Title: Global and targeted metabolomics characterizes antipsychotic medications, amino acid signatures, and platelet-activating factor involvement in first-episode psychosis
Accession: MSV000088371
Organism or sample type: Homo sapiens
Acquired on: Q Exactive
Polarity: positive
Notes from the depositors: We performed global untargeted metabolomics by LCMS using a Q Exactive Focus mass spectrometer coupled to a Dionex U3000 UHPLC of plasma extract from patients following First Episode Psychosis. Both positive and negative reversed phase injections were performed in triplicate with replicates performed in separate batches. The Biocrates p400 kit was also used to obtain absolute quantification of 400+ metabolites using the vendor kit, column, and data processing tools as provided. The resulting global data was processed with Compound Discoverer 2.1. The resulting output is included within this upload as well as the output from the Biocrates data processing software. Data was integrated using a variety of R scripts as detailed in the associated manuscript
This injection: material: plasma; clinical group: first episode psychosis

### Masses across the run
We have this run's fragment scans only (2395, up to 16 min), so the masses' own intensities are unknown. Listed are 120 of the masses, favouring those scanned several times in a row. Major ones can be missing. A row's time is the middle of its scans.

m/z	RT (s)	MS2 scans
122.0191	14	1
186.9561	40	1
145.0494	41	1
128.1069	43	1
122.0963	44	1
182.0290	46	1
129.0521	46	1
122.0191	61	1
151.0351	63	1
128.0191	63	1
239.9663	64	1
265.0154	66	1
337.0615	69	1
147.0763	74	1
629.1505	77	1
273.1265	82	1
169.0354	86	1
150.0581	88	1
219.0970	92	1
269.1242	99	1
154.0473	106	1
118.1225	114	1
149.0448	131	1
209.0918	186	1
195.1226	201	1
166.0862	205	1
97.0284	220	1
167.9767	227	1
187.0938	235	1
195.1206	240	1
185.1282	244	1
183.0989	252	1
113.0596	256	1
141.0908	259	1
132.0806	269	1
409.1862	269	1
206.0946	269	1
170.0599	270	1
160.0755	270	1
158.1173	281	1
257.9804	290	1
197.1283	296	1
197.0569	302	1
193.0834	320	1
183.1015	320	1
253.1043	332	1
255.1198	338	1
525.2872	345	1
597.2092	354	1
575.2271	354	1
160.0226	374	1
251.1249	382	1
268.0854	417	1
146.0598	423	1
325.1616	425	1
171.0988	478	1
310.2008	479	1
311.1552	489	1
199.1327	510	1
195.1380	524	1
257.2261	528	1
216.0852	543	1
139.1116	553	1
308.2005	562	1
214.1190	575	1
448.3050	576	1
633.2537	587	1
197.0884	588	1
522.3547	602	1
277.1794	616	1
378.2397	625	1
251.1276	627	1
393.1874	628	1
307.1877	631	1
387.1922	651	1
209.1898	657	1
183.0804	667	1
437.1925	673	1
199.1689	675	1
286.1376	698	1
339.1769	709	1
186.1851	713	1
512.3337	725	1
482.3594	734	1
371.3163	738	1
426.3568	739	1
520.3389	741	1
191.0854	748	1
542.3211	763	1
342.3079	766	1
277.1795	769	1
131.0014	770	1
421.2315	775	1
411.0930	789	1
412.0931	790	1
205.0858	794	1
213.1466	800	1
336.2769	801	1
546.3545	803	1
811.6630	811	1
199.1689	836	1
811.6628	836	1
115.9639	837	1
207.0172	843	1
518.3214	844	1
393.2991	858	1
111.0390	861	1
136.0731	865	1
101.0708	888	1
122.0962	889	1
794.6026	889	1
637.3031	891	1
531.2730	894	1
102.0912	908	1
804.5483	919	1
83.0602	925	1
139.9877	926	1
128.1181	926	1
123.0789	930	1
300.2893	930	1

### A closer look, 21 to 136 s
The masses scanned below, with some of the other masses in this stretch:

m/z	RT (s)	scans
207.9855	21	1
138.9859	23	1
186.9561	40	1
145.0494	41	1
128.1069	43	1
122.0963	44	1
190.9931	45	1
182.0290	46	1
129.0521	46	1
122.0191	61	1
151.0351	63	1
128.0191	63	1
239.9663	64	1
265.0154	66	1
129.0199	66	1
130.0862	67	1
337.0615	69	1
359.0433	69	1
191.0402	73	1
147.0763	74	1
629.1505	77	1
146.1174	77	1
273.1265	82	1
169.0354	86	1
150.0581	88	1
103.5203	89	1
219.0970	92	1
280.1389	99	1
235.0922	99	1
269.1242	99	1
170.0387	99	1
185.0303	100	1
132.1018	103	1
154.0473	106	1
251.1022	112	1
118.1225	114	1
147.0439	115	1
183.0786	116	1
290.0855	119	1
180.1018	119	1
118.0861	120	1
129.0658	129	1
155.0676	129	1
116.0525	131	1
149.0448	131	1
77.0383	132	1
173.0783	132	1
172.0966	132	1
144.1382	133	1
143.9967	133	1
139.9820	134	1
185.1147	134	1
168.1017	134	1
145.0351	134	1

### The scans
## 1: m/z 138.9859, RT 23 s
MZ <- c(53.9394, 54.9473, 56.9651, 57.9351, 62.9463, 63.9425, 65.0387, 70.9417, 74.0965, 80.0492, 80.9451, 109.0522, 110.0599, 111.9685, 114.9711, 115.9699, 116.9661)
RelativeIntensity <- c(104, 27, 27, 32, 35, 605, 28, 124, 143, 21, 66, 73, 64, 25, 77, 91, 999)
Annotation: Reads as inorganic or metal-containing ion.

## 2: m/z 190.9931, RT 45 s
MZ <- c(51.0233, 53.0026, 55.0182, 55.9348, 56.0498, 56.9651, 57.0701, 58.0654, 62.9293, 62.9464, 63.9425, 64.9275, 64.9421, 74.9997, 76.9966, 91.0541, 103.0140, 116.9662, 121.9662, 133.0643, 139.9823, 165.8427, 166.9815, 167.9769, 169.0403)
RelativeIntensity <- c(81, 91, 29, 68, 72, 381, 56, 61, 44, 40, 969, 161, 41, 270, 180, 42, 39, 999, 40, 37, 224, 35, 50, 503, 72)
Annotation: Reads as inorganic or metal-containing ion.

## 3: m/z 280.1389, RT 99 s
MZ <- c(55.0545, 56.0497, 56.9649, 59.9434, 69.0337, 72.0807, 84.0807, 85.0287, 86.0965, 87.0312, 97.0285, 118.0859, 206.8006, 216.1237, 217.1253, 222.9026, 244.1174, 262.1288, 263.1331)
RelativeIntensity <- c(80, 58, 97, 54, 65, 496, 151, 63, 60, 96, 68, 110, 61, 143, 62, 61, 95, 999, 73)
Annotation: Assigned product ions: 262.1288 C11H20NO6+, 72.0807 C4H10N+. Ion C11H22NO7+, likely [M+H]+ of C11H21NO7; structure open.
Structure candidates for C11H21NO7 [M+H]+, most likely first: N-(1-Deoxy-1-fructosyl)valine, CC(C)C(NCC1(O)OC(CO)C(O)C1O)C(=O)O 0.07 | N-(1-deoxy-fructopyranos-1-yl)-valine betaine, CC(C)C(NCC1(O)OCC(O)C(O)C1O)C(=O)O 0.06 | something else 0.87

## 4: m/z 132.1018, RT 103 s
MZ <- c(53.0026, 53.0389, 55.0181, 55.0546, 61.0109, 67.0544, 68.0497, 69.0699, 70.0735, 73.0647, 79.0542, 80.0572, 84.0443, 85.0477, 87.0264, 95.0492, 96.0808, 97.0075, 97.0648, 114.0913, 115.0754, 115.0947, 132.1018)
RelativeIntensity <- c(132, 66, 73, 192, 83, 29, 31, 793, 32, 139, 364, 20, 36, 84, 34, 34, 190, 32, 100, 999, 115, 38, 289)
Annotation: Assigned ions: 114.0913 C6H12NO+, 69.0699 C5H9+. Level 3: C6H13NO2 | [M+H]+ | Aminocaproic acid or isomer | OC(=O)CCCCCN. Class: Lipids and lipid-like molecules / Fatty Acyls.

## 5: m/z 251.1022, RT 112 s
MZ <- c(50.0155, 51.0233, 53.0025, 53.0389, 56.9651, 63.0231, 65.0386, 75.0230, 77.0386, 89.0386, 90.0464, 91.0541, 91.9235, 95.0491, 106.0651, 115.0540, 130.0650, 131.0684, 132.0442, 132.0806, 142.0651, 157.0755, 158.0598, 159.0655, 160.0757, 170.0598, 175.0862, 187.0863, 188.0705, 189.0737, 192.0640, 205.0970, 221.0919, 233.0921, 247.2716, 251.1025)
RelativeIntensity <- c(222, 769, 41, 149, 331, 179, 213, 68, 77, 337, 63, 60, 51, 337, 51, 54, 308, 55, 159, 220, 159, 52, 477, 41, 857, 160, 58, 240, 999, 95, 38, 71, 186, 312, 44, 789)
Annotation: Ion C12H15N2O4+, likely [M+H]+ of C12H14N2O4; structure open.
Structure candidates for C12H14N2O4 [M+H]+, most likely first: NC(CC12OCOC1Nc1ccccc12)C(=O)O 0.25 | NC(CC1(CO)C(=O)Nc2ccccc21)C(=O)O (in silico) 0.03 | something else 0.72

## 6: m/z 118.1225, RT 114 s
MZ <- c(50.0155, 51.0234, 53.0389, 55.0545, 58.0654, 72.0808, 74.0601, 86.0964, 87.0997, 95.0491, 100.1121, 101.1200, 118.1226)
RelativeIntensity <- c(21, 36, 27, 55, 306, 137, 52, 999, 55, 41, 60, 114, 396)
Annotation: The ion is C6H16NO+.

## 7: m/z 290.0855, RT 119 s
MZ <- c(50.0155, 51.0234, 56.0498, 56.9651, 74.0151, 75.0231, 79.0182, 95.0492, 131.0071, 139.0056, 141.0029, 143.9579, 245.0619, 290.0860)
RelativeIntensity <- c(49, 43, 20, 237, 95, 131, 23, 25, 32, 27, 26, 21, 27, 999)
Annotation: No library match. Formula: undetermined. Small ions: 95.0492 C6H7O+, 79.0182 C5H3O+, 56.0498 C3H6N+, 51.0234 C4H3+.

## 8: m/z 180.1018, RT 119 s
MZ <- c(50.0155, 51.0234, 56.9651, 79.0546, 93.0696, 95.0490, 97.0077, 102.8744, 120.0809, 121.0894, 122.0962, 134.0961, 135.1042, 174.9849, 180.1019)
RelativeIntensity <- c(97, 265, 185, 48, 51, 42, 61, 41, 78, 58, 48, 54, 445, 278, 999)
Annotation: Fragments: 134.0961 C9H12N+, 120.0809 C8H10N+, 93.0696 C7H9+, 51.0234 C4H3+. The ion is C10H14NO2+.
Structure candidates for C10H14NO2 [M]+, most likely first: 2-(2,4,6-trimethylpyridin-1-ium-1-yl)acetic acid, Cc1cc(C)[n+](CC(=O)O)c(C)c1 0.39 | something else 0.61

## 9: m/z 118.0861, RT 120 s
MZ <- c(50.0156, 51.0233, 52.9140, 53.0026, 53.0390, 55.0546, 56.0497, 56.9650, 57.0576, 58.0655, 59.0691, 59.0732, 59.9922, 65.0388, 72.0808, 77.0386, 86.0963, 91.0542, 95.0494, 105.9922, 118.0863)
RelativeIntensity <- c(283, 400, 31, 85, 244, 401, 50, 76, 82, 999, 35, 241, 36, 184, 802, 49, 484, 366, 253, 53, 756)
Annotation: Peaks explained: 72.0808 C4H10N+, 58.0655 C3H8N+, 55.0546 C4H7+, 51.0233 C4H3+. The ion is C5H12NO2+.

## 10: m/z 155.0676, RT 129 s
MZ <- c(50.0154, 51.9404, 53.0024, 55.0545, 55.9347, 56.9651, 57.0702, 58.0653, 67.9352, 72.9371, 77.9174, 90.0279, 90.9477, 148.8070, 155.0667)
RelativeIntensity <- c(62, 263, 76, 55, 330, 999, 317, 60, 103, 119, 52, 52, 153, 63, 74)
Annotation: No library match. Formula: undetermined. Small ions: 57.0702 C4H9+, 55.0545 C4H7+.

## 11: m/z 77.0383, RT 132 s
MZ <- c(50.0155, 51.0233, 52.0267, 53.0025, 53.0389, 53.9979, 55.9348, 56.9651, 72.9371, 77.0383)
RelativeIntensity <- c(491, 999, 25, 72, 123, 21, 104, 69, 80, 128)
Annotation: Tentatively Phenol, Oc1ccccc1 (C6H6O, [M+H-H2O]+).
Structure candidates for C6H6O [M+H-H2O]+, most likely first: Phenol, Oc1ccccc1 0.68 | something else 0.32

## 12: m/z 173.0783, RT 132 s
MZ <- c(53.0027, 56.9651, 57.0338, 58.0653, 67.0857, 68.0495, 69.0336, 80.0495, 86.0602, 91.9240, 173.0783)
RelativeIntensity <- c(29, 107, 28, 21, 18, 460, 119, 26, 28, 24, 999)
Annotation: The ion is C6H14NaO4+. Another ion of the same compound would help confirm this.

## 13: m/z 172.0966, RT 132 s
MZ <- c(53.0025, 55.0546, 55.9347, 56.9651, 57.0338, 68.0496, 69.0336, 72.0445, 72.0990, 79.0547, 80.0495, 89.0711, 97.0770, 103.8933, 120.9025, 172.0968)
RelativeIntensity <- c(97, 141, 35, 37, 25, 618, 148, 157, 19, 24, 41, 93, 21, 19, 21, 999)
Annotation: Assigned product ions: 72.0445 C3H6NO+, 69.0336 C4H5O+, 68.0496 C4H6N+, 55.0546 C4H7+. The ion is C8H14NO3+.

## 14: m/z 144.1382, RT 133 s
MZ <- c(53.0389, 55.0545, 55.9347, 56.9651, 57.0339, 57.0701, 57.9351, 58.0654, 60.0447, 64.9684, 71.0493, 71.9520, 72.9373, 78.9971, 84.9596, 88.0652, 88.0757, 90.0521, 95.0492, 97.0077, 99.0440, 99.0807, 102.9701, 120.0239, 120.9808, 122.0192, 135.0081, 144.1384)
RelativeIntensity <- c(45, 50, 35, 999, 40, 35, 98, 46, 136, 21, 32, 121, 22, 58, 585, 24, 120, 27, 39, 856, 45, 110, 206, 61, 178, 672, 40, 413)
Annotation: Tentative composition C8H18NO+. This spectrum alone may not be enough to confirm it. Some main peaks are unassigned, so the spectrum may be mixed.

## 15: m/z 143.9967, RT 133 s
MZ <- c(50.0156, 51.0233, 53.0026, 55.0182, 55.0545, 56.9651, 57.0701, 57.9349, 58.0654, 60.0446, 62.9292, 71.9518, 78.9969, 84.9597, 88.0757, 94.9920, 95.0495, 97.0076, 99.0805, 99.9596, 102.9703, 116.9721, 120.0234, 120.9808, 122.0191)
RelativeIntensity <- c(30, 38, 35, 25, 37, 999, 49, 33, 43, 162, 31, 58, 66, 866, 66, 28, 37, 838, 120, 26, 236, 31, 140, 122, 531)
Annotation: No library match. Formula: undetermined.

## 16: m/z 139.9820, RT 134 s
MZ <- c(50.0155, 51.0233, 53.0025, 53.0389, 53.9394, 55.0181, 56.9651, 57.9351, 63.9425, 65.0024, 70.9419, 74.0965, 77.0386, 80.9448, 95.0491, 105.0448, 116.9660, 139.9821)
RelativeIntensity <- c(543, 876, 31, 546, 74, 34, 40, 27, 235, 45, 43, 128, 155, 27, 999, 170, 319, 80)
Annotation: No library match. Formula: undetermined.

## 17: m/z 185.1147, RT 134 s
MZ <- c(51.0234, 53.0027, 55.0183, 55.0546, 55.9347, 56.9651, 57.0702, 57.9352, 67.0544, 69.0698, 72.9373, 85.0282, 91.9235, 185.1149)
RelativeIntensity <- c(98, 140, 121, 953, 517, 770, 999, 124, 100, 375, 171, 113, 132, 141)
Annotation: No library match. Formula: undetermined. Small ions: 57.0702 C4H9+.

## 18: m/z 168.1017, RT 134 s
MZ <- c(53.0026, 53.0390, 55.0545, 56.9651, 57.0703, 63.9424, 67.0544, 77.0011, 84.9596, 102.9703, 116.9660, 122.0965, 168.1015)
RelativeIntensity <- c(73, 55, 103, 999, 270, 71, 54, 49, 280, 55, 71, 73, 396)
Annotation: Tentative composition C9H14NO2+. Some main peaks are unassigned, so the spectrum may be mixed.

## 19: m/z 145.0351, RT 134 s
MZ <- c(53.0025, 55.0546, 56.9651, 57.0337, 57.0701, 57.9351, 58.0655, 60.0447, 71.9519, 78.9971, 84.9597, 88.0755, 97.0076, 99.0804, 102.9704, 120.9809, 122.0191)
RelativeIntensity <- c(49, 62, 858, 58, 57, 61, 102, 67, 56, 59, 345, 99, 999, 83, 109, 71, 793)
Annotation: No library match. Formula: undetermined.

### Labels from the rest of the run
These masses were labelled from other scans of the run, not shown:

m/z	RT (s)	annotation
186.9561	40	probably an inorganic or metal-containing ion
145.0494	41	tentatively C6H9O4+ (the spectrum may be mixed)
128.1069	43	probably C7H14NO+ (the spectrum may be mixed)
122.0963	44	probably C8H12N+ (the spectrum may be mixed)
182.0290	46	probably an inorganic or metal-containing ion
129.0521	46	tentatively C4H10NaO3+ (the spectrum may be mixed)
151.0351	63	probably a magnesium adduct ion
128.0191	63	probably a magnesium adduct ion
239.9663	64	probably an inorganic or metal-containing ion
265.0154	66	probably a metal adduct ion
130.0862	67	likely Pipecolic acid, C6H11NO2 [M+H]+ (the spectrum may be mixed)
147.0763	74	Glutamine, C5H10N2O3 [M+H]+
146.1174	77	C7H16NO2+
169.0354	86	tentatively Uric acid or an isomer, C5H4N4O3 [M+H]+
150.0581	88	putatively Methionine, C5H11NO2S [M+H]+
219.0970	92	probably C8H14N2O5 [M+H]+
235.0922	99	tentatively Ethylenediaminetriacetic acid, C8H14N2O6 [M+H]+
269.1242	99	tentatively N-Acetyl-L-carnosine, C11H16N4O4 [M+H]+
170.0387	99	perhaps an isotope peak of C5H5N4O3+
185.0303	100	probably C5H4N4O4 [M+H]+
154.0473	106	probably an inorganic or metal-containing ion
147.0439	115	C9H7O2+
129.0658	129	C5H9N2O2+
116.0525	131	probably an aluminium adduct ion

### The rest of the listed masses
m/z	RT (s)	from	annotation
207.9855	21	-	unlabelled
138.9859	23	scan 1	probably an inorganic or metal-containing ion
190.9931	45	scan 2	probably an inorganic or metal-containing ion
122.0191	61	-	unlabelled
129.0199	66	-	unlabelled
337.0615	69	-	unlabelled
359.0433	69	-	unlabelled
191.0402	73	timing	probably [M+2Na-H]+ of the molecule that gives 147.0763 (Glutamine)
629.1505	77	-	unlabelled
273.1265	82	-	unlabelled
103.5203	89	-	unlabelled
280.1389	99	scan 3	probably C11H21NO7 [M+H]+
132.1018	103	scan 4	tentatively Aminocaproic acid or an isomer, C6H13NO2 [M+H]+
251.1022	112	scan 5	probably C12H14N2O4 [M+H]+
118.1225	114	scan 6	C6H16NO+
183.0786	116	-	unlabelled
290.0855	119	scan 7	unlabelled
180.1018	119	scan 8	C10H14NO2+
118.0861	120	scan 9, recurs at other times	C5H12NO2+ (perhaps background, or a peak's tail)
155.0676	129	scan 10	unlabelled
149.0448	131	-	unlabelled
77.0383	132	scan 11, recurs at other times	tentatively Phenol, C6H6O [M+H-H2O]+ (perhaps background, or a peak's tail)
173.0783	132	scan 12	probably C6H14NaO4+
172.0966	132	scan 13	C8H14NO3+
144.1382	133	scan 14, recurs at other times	tentatively C8H18NO+ (the spectrum may be mixed) (perhaps background, or a peak's tail)
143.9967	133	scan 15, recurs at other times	unlabelled (perhaps background, or a peak's tail)
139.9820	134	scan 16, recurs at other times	unlabelled (perhaps background, or a peak's tail)
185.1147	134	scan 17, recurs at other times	unlabelled (perhaps background, or a peak's tail)
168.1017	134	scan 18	tentatively C9H14NO2+ (the spectrum may be mixed)
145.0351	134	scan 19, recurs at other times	unlabelled (perhaps background, or a peak's tail)

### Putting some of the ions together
- At 74 s, 2 masses probably come from one molecule, Glutamine (C5H10N2O3): 147.0763 [M+H]+ and 191.0402 [M+2Na-H]+.